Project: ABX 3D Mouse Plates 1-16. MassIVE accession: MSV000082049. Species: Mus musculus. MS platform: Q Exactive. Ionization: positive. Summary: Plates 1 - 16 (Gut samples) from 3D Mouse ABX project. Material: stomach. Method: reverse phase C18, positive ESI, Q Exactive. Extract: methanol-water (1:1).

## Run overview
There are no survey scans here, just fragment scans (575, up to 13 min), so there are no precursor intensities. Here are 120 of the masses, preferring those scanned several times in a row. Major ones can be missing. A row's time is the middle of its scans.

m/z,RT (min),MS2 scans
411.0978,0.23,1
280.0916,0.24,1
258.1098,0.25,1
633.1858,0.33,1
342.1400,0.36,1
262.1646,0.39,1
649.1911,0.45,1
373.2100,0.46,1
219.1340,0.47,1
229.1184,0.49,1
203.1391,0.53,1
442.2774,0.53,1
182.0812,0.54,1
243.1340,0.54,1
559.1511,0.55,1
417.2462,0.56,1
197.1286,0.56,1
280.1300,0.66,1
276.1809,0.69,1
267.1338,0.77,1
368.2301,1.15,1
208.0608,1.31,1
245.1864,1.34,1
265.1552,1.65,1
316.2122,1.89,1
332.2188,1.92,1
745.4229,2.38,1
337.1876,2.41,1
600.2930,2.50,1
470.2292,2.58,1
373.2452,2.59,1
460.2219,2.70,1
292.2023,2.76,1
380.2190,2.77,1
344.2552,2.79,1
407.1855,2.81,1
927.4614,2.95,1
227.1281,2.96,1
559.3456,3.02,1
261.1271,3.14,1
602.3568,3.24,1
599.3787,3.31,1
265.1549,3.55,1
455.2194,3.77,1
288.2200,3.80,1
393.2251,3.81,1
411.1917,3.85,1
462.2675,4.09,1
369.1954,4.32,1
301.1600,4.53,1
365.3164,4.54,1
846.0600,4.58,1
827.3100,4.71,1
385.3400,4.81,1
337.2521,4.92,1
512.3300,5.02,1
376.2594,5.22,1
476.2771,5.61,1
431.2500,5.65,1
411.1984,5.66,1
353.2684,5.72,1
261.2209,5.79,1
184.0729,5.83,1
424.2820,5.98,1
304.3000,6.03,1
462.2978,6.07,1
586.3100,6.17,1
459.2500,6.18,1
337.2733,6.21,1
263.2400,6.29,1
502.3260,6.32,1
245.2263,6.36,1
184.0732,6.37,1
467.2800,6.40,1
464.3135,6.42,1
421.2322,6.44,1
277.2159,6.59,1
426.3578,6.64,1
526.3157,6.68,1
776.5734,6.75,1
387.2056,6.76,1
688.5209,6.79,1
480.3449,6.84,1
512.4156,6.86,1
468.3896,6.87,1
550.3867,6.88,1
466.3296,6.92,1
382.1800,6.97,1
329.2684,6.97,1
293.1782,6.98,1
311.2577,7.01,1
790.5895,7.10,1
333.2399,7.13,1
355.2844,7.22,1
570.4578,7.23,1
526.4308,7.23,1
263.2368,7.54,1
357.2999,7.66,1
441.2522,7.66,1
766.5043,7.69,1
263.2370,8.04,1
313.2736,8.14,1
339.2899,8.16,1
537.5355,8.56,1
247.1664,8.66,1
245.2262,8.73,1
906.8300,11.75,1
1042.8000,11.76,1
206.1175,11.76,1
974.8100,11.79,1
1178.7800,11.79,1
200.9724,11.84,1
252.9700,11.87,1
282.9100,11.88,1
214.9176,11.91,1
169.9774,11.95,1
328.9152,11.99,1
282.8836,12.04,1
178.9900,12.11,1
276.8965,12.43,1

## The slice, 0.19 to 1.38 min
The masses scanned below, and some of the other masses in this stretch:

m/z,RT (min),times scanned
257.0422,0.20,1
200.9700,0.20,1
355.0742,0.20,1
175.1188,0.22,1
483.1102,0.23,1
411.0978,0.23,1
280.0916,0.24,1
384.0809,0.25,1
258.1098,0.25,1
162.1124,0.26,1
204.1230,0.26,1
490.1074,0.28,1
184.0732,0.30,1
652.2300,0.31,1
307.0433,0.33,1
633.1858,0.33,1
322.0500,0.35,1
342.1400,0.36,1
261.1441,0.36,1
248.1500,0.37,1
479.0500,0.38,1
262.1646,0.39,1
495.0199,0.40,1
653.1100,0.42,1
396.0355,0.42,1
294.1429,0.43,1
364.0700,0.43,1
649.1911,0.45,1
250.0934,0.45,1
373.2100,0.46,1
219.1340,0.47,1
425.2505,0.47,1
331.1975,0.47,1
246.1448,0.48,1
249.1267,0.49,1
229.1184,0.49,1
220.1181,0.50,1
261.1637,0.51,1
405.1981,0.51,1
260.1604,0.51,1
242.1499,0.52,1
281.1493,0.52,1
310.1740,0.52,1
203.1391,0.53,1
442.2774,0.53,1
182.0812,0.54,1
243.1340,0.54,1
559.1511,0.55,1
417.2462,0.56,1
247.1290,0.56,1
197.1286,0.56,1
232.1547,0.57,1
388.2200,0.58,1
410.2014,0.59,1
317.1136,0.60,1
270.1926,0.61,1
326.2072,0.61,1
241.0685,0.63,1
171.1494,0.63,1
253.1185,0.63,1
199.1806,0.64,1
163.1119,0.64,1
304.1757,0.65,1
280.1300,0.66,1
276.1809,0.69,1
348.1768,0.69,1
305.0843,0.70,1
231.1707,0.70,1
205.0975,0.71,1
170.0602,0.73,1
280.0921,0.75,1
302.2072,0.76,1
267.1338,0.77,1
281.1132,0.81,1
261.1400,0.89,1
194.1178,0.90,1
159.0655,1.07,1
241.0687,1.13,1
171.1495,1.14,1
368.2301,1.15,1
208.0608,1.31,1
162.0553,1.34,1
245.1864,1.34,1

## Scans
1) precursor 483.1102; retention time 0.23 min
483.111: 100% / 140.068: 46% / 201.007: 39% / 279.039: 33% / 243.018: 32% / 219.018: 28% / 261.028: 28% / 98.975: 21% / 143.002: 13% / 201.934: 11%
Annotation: Unknown.

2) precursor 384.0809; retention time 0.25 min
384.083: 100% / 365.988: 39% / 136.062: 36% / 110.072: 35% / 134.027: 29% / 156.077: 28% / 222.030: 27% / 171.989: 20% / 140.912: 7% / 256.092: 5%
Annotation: Neutral losses: C6H10O5 to 222.030. Fragments with one fitting formula: 136.062 C5H6N5+.

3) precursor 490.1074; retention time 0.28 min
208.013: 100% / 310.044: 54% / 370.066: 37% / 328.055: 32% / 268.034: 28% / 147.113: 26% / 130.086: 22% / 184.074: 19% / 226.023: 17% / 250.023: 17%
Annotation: Neutral losses: C6H10O5 to 328.055, C6H12O6 to 310.044. Fragments with one fitting formula: 147.113 C6H15N2O2+, 130.086 C6H12NO2+.

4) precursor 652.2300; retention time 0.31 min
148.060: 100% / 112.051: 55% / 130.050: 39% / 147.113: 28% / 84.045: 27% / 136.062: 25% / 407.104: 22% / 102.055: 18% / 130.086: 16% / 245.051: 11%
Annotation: Fragments with one fitting formula: 147.113 C6H15N2O2+, 136.062 C5H6N5+, 130.086 C6H12NO2+, 130.050 C5H8NO3+, 112.051 C4H6N3O+, 102.055 C4H8NO2+, 84.045 C4H6NO+. Candidate ion formulas, none certain: C24H38N5O16+, score 0.12.

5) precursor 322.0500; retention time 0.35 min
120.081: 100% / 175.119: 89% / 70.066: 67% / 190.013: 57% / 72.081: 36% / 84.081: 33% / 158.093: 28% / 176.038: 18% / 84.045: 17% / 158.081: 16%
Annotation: Fragments with one fitting formula: 120.081 C8H10N+, 84.081 C5H10N+, 84.045 C4H6NO+, 72.081 C4H10N+, 70.066 C4H8N+.

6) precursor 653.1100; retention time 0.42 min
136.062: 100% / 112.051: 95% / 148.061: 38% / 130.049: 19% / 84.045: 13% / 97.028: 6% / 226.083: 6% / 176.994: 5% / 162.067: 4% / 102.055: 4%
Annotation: C19H27N8O14P2+; most likely C19H26N8O14P2 as [M+H]+. No structure assigned.
Peak assignments: 176.994 C5H6O5P+; 162.067 C8H8N3O+; 148.061 C5H10NO4+; 136.062 C5H6N5+; 130.049 C5H8NO3+; 112.051 C4H6N3O+; 97.028 C5H5O2+; 84.045 C4H6NO+
Structure candidates for C19H26N8O14P2 [M+H]+, most likely first: 0.11 Nc1ccn(C2OC(COP(=O)(O)OC3C(CO)OC(n4cnc5c(N)ncnc54)C3OP(=O)(O)O)C(O)C2O)c(=O)n1; 0.10 Nc1ccn(C2OC(COP(=O)(O)OC3C(COP(=O)(O)O)OC(n4cnc5c(N)ncnc54)C3O)C(O)C2O)c(=O)n1; 0.07 Nc1ccn(C2OC(COP(=O)(O)OC3C(CO)OC(n4cnc5c(N)ncnc54)C3O)C(OP(=O)(O)O)C2O)c(=O)n1; 0.03 Nc1ccn(C2OC(COP(=O)(O)OC3C(O)C(COP(=O)(O)O)OC3n3cnc4c(N)ncnc43)C(O)C2O)c(=O)n1; 0.69 not listed

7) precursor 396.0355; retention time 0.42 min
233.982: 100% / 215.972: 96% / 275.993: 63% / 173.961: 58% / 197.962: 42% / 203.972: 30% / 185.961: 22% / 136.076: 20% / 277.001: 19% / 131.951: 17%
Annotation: Likely inorganic or metal-containing ion.

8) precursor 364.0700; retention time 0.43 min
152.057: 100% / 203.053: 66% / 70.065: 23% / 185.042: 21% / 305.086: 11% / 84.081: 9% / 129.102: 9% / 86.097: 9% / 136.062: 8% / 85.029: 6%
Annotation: Fragments with one fitting formula: 86.097 C5H12N+, 85.029 C4H5O2+, 84.081 C5H10N+, 70.065 C4H8N+.

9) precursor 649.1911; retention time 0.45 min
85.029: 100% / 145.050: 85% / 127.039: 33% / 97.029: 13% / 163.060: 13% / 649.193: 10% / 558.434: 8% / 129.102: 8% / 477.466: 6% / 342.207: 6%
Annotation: Fragments with one fitting formula: 145.050 C6H9O4+, 127.039 C6H7O3+, 97.029 C5H5O2+, 85.029 C4H5O2+.

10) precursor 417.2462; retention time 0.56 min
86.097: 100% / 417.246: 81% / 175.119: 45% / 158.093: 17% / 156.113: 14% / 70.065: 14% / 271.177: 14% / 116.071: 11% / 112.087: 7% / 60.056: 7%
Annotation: C17H33N6O6+; most likely C17H32N6O6 as [M+H]+. No structure assigned. Likely class: Polypeptides.
Peak assignments: 417.246 C17H33N6O6+ precursor; 271.177 C12H23N4O3+; 175.119 C6H15N4O2+; 158.093 C6H12N3O2+; 156.113 C7H14N3O+; 116.071 C5H10NO2+; 112.087 C5H10N3+; 86.097 C5H12N+; 70.065 C4H8N+

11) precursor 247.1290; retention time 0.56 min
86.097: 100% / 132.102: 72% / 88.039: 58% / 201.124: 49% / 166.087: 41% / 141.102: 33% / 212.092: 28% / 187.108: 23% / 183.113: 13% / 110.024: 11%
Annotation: C10H18N2O5, seen as [M+H]+. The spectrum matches aspartylleucine, O=C(O)C(CC(C)C)NC(=O)C(N)CC(=O)O (MSI level 2). Regioisomers cannot be ruled out by MS2.
Peak assignments: 212.092 C10H14NO4+; 201.124 C9H17N2O3+; 187.108 C8H15N2O3+; 183.113 C9H15N2O2+; 166.087 C9H12NO2+; 141.102 C7H13N2O+; 132.102 C6H14NO2+; 110.024 C5H4NO2+; 88.039 C3H6NO2+; 86.097 C5H12N+

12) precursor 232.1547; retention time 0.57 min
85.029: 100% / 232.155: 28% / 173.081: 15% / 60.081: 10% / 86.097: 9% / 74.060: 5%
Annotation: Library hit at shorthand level: CAR 4:0 | C11H22NO4 | [M]+.
Peak assignments: 232.155 C11H22NO4+ precursor; 173.081 C8H13O4+; 85.029 C4H5O2+; 60.081 C3H10N+

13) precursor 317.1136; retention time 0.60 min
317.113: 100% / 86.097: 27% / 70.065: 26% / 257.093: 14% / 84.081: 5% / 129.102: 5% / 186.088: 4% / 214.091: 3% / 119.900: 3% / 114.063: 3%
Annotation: Ion formula probably C11H22N2NaO5S+. Another ion of the same compound would help confirm this.
Peak assignments: 317.113 C11H22N2NaO5S+ precursor; 257.093 C9H18N2NaO3S+; 129.102 C6H13N2O+; 86.097 C5H12N+; 84.081 C5H10N+; 70.065 C4H8N+

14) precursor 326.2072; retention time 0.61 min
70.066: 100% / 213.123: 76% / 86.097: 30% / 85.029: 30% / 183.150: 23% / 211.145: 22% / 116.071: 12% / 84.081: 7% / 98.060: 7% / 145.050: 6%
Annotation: [M+H]+ of C16H27N3O4; a weak lead is Ile-Pro-Pro, CCC(C)C(N)C(=O)N1CCCC1C(=O)N1CCCC1C(=O)O or something close to it. Likely class: Polypeptides.
Peak assignments: 213.123 C10H17N2O3+; 211.145 C11H19N2O2+; 183.150 C10H19N2O+; 145.050 C6H9O4+; 116.071 C5H10NO2+; 98.060 C5H8NO+; 86.097 C5H12N+; 85.029 C4H5O2+; 84.081 C5H10N+; 70.066 C4H8N+

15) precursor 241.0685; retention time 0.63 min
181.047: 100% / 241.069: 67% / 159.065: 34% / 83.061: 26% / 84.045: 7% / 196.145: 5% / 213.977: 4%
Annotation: [M+Na]+ of C9H14O6, probably triacetin, CC(=O)OCC(COC(C)=O)OC(C)=O. Likely class: Glycerolipids.
Peak assignments: 241.069 C9H14NaO6+ precursor; 181.047 C7H10NaO4+; 159.065 C7H11O4+
Structure candidates for C9H14O6 [M+Na]+, most likely first: 0.81 triacetin, CC(=O)OCC(COC(C)=O)OC(C)=O; 0.19 not listed

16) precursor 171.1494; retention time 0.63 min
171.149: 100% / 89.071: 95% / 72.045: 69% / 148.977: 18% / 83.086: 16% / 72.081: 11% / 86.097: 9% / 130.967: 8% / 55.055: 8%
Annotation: C9H19N2O+; most likely C9H18N2O as [M+H]+. No structure assigned.
Peak assignments: 171.149 C9H19N2O+ precursor; 89.071 C3H9N2O+; 86.097 C5H12N+; 83.086 C6H11+; 72.081 C4H10N+; 72.045 C3H6NO+; 55.055 C4H7+
Structure candidates for C9H18N2O [M+H]+, most likely first: 0.27 3-Cyclohexyl-1,1-dimethylurea, CN(C)C(=O)NC1CCCCC1; 0.73 not listed

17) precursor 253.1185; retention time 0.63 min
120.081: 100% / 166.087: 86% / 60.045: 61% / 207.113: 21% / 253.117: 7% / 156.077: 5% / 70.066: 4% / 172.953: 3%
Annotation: Level 3: C12H16N2O4 | [M+H]+ | Ser-phe or isomer | NC(CO)C(=O)NC(Cc1ccccc1)C(=O)O. (Organic acids and derivatives / Carboxylic acids and derivatives).
Peak assignments: 253.117 C12H17N2O4+ precursor; 207.113 C11H15N2O2+; 166.087 C9H12NO2+; 120.081 C8H10N+; 70.066 C4H8N+; 60.045 C2H6NO+

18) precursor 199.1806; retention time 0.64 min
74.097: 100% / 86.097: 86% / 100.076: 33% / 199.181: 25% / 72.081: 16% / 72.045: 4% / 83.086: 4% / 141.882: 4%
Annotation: C11H23N2O+; most likely C11H22N2O as [M+H]+. No structure assigned. Likely class: Organic carbonic acids and derivatives.
Peak assignments: 199.181 C11H23N2O+ precursor; 100.076 C5H10NO+; 86.097 C5H12N+; 74.097 C4H12N+; 72.081 C4H10N+; 72.045 C3H6NO+
Structure candidates for C11H22N2O [M+H]+, most likely first: 0.20 3-cyclohexyl-1,1-diethylurea, CCN(CC)C(=O)NC1CCCCC1; 0.80 not listed

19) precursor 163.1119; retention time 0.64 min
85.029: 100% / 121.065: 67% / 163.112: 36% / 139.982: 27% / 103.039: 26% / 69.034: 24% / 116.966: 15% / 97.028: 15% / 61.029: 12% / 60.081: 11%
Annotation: C11H15O+; most likely C11H14O as [M+H]+. No structure assigned. Much of the strong signal is not assigned to this ion.

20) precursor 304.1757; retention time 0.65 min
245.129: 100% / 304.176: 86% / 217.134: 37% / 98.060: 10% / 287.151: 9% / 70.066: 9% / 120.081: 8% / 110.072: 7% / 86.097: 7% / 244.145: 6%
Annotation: Likely N=C(N)NCCCC1NC(=O)C(Cc2ccccc2)NC1=O or a close isomer (C15H21N5O2, [M+H]+).
Peak assignments: 304.176 C15H22N5O2+ precursor; 287.151 C15H19N4O2+; 245.129 C14H17N2O2+; 244.145 C14H18N3O+; 217.134 C13H17N2O+; 120.081 C8H10N+; 110.072 C5H8N3+; 98.060 C5H8NO+; 86.097 C5H12N+; 70.066 C4H8N+

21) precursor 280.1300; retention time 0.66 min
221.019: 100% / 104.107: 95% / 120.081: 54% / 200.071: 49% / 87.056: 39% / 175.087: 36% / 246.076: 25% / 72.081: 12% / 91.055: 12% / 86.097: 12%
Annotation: [M+H]+ of C13H17N3O4; a weak lead is asparaginyl-phenylalanine, NC(=O)CC(N)C(=O)NC(Cc1ccccc1)C(=O)O or something close to it.
Peak assignments: 200.071 C12H10NO2+; 175.087 C10H11N2O+; 120.081 C8H10N+; 104.107 C5H14NO+; 91.055 C7H7+; 87.056 C3H7N2O+; 86.097 C5H12N+; 72.081 C4H10N+

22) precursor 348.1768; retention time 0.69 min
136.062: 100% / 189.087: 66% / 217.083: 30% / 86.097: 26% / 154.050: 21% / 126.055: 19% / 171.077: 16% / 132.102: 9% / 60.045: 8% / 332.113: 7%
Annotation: C14H26N3O7+; most likely C14H25N3O7 as [M+H]+. No structure assigned.
Peak assignments: 217.083 C8H13N2O5+; 189.087 C7H13N2O4+; 171.077 C7H11N2O3+; 154.050 C7H8NO3+; 132.102 C6H14NO2+; 126.055 C6H8NO2+; 86.097 C5H12N+; 60.045 C2H6NO+
Structure candidates for C14H25N3O7 [M+H]+, most likely first: 0.11 Ser-Glu-Ile, CCC(C)C(NC(=O)C(CCC(=O)O)NC(=O)C(N)CO)C(=O)O; 0.11 Ser-Glu-Leu, CC(C)CC(NC(=O)C(CCC(=O)O)NC(=O)C(N)CO)C(=O)O; 0.78 not listed

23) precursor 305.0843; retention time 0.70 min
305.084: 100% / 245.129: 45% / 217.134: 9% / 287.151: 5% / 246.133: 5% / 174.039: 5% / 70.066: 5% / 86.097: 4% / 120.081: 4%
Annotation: Fragments with one fitting formula: 86.097 C5H12N+, 70.066 C4H8N+.

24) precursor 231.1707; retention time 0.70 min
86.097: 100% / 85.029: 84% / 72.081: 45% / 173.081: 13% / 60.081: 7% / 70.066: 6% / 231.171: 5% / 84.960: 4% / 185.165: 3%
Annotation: C11H23N2O3+; most likely C11H22N2O3 as [M+H]+. No structure assigned. Likely class: Carboxylic acids and derivatives.
Peak assignments: 231.171 C11H23N2O3+ precursor; 86.097 C5H12N+; 85.029 C4H5O2+; 72.081 C4H10N+; 70.066 C4H8N+; 60.081 C3H10N+
Structure candidates for C11H22N2O3 [M+H]+, most likely first: 0.11 H-Ile-Val-OH, CCC(C)C(N)C(=O)NC(C(=O)O)C(C)C; 0.05 Leucylvaline, CC(C)CC(N)C(=O)NC(C(=O)O)C(C)C; 0.84 not listed

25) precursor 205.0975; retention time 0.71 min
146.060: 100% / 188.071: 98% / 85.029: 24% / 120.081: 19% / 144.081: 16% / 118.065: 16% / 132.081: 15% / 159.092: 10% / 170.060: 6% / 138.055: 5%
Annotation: [M+H]+ of Tryptophan (C11H12N2O2); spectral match. NC(Cc1c[nH]c2ccccc12)C(=O)O Ambiguous: O=C(O)CNCc1c[nH]c2ccccc12 fits too. Compound class: Organoheterocyclic compounds / Indoles and derivatives.
Peak assignments: 188.071 C11H10NO2+; 170.060 C11H8NO+; 159.092 C10H11N2+; 146.060 C9H8NO+; 144.081 C10H10N+; 132.081 C9H10N+; 118.065 C8H8N+

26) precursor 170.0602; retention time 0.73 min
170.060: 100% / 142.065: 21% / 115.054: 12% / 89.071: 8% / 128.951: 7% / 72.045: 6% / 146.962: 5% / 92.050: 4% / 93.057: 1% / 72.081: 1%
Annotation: [M+H-H2O]+ of C11H9NO2; best candidate, uncertain: Indoleacrylic acid, O=C(O)C=Cc1c[nH]c2ccccc12.
Peak assignments: 170.060 C11H8NO+ precursor; 142.065 C10H8N+; 115.054 C9H7+
Structure candidates for C11H9NO2 [M+H-H2O]+, most likely first: 0.61 Indoleacrylic acid, O=C(O)C=Cc1c[nH]c2ccccc12; 0.08 3-amino-2-naphthoic acid, Nc1cc2ccccc2cc1C(=O)O; 0.31 not listed

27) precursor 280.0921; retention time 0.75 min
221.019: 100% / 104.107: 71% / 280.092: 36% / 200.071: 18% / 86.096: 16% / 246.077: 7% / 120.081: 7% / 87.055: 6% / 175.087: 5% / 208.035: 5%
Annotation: C8H20NO6P, seen as [M+Na]+; assigned to Glycero-3-phosphocholine, C[N+](C)(C)CCOP(=O)([O-])OCC(O)CO. Likely class: Glycerophospholipids.
Peak assignments: 280.092 C8H20NNaO6P+ precursor; 221.019 C5H11NaO6P+; 208.035 C4H12NNaO5P+; 120.081 C8H10N+; 104.107 C5H14NO+ choline; 86.096 C5H12N+
Structure candidates for C8H20NO6P [M+Na]+, most likely first: 0.95 Glycero-3-phosphocholine, C[N+](C)(C)CCOP(=O)([O-])OCC(O)CO; 0.05 not listed

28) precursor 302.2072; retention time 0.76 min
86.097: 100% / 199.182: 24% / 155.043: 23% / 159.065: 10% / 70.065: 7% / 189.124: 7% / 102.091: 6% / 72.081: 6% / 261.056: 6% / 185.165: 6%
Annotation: C14H28N3O4+; most likely C14H27N3O4 as [M+H]+. No structure assigned.
Peak assignments: 199.182 C11H23N2O+; 189.124 C8H17N2O3+; 185.165 C10H21N2O+; 159.065 C7H11O4+; 102.091 C5H12NO+; 86.097 C5H12N+; 72.081 C4H10N+; 70.065 C4H8N+

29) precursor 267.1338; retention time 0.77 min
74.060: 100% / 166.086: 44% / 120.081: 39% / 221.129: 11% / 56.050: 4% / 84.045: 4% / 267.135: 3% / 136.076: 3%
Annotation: Putatively H-Thr-Phe-OH (C13H18N2O4, [M+H]+): CC(O)C(N)C(=O)NC(Cc1ccccc1)C(=O)O.
Peak assignments: 267.135 C13H19N2O4+ precursor; 221.129 C12H17N2O2+; 166.086 C9H12NO2+; 136.076 C8H10NO+; 120.081 C8H10N+ phenylalanine immonium; 84.045 C4H6NO+; 74.060 C3H8NO+; 56.050 C3H6N+

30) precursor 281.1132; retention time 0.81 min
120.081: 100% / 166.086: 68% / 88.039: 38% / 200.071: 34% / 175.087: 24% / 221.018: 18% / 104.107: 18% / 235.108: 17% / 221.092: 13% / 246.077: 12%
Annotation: [M+H]+, C13H16N2O5, NC(CC(=O)O)C(=O)NC(Cc1ccccc1)C(=O)O, Asp-Phe [level 2].
Peak assignments: 246.077 C13H12NO4+; 235.108 C12H15N2O3+; 221.092 C11H13N2O3+; 200.071 C12H10NO2+; 175.087 C10H11N2O+; 166.086 C9H12NO2+; 120.081 C8H10N+ phenylalanine immonium; 88.039 C3H6NO2+

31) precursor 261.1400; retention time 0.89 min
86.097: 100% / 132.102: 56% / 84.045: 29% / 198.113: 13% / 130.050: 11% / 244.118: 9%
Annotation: Fragments with one fitting formula: 132.102 C6H14NO2+, 86.097 C5H12N+, 84.045 C4H6NO+.

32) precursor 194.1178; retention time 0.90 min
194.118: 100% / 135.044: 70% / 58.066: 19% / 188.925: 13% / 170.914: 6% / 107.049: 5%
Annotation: [M]+ of C11H16NO2; a weak lead is (4-carboxyphenyl)methyl-trimethylazanium, C[N+](C)(C)Cc1ccc(C(=O)O)cc1 or something close to it. Likely class: Benzene and substituted derivatives.
Peak assignments: 194.118 C11H16NO2+ precursor; 135.044 C8H7O2+; 107.049 C7H7O+; 58.066 C3H8N+
Structure candidates for C11H16NO2 [M]+, most likely first: 0.43 (4-carboxyphenyl)methyl-trimethylazanium, C[N+](C)(C)Cc1ccc(C(=O)O)cc1; 0.03 (3-carboxyphenyl)methyl-trimethylazanium, C[N+](C)(C)Cc1cccc(C(=O)O)c1; 0.54 not listed

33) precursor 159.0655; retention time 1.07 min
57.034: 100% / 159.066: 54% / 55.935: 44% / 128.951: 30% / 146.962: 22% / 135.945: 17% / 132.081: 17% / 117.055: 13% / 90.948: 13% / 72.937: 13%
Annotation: Ion formula probably C7H11O4+. Possibly formed in the source.

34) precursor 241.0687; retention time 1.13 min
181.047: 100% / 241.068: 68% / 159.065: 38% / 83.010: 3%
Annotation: [M+Na]+ of C9H14O6; best candidate, uncertain: triacetin, CC(=O)OCC(COC(C)=O)OC(C)=O.
Peak assignments: 241.068 C9H14NaO6+ precursor; 181.047 C7H10NaO4+; 159.065 C7H11O4+
Structure candidates for C9H14O6 [M+Na]+, most likely first: 0.69 triacetin, CC(=O)OCC(COC(C)=O)OC(C)=O; 0.31 not listed

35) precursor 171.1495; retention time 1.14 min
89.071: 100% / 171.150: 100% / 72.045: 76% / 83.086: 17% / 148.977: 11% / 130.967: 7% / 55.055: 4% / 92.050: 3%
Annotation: C9H19N2O+; most likely C9H18N2O as [M+H]+. No structure assigned.
Peak assignments: 171.150 C9H19N2O+ precursor; 89.071 C3H9N2O+; 83.086 C6H11+; 72.045 C3H6NO+
Structure candidates for C9H18N2O [M+H]+, most likely first: 0.28 3-Cyclohexyl-1,1-dimethylurea, CN(C)C(=O)NC1CCCCC1; 0.72 not listed

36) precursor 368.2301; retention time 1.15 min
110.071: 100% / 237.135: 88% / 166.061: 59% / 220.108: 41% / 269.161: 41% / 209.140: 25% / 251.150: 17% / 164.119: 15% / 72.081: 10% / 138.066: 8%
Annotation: [M+H]+ of C17H29N5O4; a weak lead is CC(C)CC(NC(=O)C(Cc1cnc[nH]1)NC(=O)C(N)C(C)C)C(=O)O or something close to it. Likely class: Polypeptides.
Peak assignments: 269.161 C12H21N4O3+; 251.150 C12H19N4O2+; 237.135 C11H17N4O2+; 220.108 C11H14N3O2+; 209.140 C10H17N4O+; 166.061 C7H8N3O2+; 164.119 C9H14N3+; 138.066 C6H8N3O+; 110.071 C5H8N3+; 72.081 C4H10N+
Structure candidates for C17H29N5O4 [M+H]+, most likely first: 0.12 CCC(C)C(NC(=O)C(Cc1cnc[nH]1)NC(=O)C(N)C(C)C)C(=O)O; 0.12 CC(C)CC(NC(=O)C(Cc1cnc[nH]1)NC(=O)C(N)C(C)C)C(=O)O; 0.76 not listed

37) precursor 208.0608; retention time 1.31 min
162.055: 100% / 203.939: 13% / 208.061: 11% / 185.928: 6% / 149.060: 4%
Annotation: C10H10NO4+; most likely C10H9NO4 as [M+H]+. No structure assigned.
Peak assignments: 208.061 C10H10NO4+ precursor; 162.055 C9H8NO2+; 149.060 C9H9O2+

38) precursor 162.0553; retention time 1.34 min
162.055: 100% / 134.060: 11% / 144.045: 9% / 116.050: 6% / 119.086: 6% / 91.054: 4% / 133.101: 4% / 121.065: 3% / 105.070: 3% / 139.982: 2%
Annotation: C9H8NO2+; most likely C9H7NO2 as [M+H]+. No structure assigned.
Peak assignments: 162.055 C9H8NO2+ precursor; 144.045 C9H6NO+; 134.060 C8H8NO+; 116.050 C8H6N+; 91.054 C7H7+
Structure candidates for C9H7NO2 [M+H]+, most likely first: 0.06 3-hydroxy-1H-quinolin-2-one, O=c1[nH]c2ccccc2cc1O; 0.06 2,8-Quinolinediol, O=c1ccc2cccc(O)c2[nH]1; 0.06 quinoline-2,6-diol, Oc1ccc2nc(O)ccc2c1; 0.05 2,4-Quinolinediol, Oc1cc(O)c2ccccc2n1; 0.77 not listed

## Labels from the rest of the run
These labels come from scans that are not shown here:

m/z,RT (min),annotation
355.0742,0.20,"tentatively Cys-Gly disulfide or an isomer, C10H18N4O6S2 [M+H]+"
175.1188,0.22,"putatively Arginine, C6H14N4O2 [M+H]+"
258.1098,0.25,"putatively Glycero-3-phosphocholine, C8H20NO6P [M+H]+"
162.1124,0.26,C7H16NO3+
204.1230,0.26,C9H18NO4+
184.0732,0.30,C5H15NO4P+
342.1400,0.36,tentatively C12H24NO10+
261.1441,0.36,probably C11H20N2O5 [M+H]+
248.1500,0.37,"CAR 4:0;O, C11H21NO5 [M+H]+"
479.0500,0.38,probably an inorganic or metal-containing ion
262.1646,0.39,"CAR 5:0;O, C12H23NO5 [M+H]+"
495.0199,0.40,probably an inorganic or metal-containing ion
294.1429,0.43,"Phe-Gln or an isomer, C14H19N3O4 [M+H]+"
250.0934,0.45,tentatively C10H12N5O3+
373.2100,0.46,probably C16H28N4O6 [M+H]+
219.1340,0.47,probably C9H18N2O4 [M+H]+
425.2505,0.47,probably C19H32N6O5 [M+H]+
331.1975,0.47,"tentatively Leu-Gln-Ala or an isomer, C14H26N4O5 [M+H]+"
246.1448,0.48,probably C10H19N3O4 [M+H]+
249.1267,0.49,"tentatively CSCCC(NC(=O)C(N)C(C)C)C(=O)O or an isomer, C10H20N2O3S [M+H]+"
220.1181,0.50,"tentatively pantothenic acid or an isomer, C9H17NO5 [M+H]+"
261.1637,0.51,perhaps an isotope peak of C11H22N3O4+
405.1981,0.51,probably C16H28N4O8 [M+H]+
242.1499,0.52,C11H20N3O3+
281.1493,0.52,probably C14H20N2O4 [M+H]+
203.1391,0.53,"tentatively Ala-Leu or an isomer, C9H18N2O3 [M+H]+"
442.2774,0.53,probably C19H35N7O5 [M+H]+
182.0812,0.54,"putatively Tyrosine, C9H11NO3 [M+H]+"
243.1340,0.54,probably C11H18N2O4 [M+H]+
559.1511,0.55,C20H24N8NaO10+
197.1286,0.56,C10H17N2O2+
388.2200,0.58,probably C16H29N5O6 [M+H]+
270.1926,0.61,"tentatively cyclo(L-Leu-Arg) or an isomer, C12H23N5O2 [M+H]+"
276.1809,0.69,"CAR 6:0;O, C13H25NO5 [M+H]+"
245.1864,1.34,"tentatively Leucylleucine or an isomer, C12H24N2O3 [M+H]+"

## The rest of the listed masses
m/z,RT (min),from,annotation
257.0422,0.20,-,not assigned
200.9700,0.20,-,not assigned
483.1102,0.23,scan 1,not assigned
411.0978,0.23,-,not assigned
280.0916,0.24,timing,probably [M+Na]+ of the molecule that gives 258.1098 (putatively Glycero-3-phosphocholine)
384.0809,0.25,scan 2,not assigned
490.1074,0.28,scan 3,not assigned
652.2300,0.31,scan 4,not assigned
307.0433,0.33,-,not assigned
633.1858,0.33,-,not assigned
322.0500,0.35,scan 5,not assigned
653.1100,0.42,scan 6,probably C19H26N8O14P2 [M+H]+
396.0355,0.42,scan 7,probably an inorganic or metal-containing ion
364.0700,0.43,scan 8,not assigned
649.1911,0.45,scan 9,not assigned
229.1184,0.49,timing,probably [M+H-H2O]+ of the molecule that gives 247.1290 (putatively aspartylleucine or an isomer)
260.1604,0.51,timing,probably [M+NH4]+ of the molecule that gives 243.1340 (C11H18N2O4)
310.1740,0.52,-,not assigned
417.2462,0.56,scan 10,probably C17H32N6O6 [M+H]+
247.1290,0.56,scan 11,"putatively aspartylleucine or an isomer, C10H18N2O5 [M+H]+"
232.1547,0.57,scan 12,"putatively CAR 4:0, C11H22NO4 [M]+"
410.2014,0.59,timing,probably [M+Na]+ of the molecule that gives 388.2200 (C16H29N5O6)
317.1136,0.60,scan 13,tentatively C11H22N2NaO5S+
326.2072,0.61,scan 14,"tentatively Ile-Pro-Pro or an isomer, C16H27N3O4 [M+H]+"
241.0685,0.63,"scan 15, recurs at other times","likely triacetin, C9H14O6 [M+Na]+ (perhaps background, or a peak's tail)"
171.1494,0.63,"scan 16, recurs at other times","probably C9H18N2O [M+H]+ (perhaps background, or a peak's tail)"
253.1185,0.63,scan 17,"tentatively Ser-phe or an isomer, C12H16N2O4 [M+H]+"
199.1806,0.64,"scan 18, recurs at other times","probably C11H22N2O [M+H]+ (perhaps background, or a peak's tail)"
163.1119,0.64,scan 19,probably C11H14O [M+H]+ (the spectrum may be mixed)
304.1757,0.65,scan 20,"likely N=C(N)NCCCC1NC(=O)C(Cc2ccccc2)NC1=O or an isomer, C15H21N5O2 [M+H]+"
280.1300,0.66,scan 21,"tentatively asparaginyl-phenylalanine or an isomer, C13H17N3O4 [M+H]+"
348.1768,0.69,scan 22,probably C14H25N3O7 [M+H]+
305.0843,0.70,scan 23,not assigned
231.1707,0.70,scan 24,probably C11H22N2O3 [M+H]+
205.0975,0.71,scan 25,"putatively Tryptophan or an isomer, C11H12N2O2 [M+H]+"
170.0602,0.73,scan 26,"tentatively Indoleacrylic acid, C11H9NO2 [M+H-H2O]+"
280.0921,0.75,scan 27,"Glycero-3-phosphocholine, C8H20NO6P [M+Na]+"
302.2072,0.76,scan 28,probably C14H27N3O4 [M+H]+
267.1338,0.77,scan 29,"putatively H-Thr-Phe-OH, C13H18N2O4 [M+H]+"
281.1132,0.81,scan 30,"putatively Asp-Phe, C13H16N2O5 [M+H]+"
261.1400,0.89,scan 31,not assigned
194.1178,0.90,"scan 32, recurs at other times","tentatively (4-carboxyphenyl)methyl-trimethylazanium or an isomer, C11H16NO2 [M]+, usually a lab contaminant (perhaps background, or a peak's tail)"
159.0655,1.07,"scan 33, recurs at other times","tentatively C7H11O4+ (perhaps background, or a peak's tail)"
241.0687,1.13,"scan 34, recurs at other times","tentatively triacetin, C9H14O6 [M+Na]+ (perhaps background, or a peak's tail)"
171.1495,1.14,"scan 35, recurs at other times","probably C9H18N2O [M+H]+ (perhaps background, or a peak's tail)"
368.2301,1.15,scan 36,"tentatively CC(C)CC(NC(=O)C(Cc1cnc[nH]1)NC(=O)C(N)C(C)C)C(=O)O or an isomer, C17H29N5O4 [M+H]+"
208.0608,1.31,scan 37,probably C10H9NO4 [M+H]+
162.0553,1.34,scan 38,probably C9H7NO2 [M+H]+

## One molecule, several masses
- At 0.25 min, 2 masses probably come from one molecule, putatively Glycero-3-phosphocholine (C8H20NO6P): 258.1098 [M+H]+ and 280.0916 [M+Na]+.
- At 0.54 min, 2 masses probably come from one molecule, C11H18N2O4: 243.1340 [M+H]+ and 260.1604 [M+NH4]+.
- At 0.56 min, 2 masses probably come from one molecule, putatively aspartylleucine or an isomer (C10H18N2O5): 247.1290 [M+H]+ and 229.1184 [M+H-H2O]+.
- At 0.58 min, 2 masses probably come from one molecule, C16H29N5O6: 388.2200 [M+H]+ and 410.2014 [M+Na]+.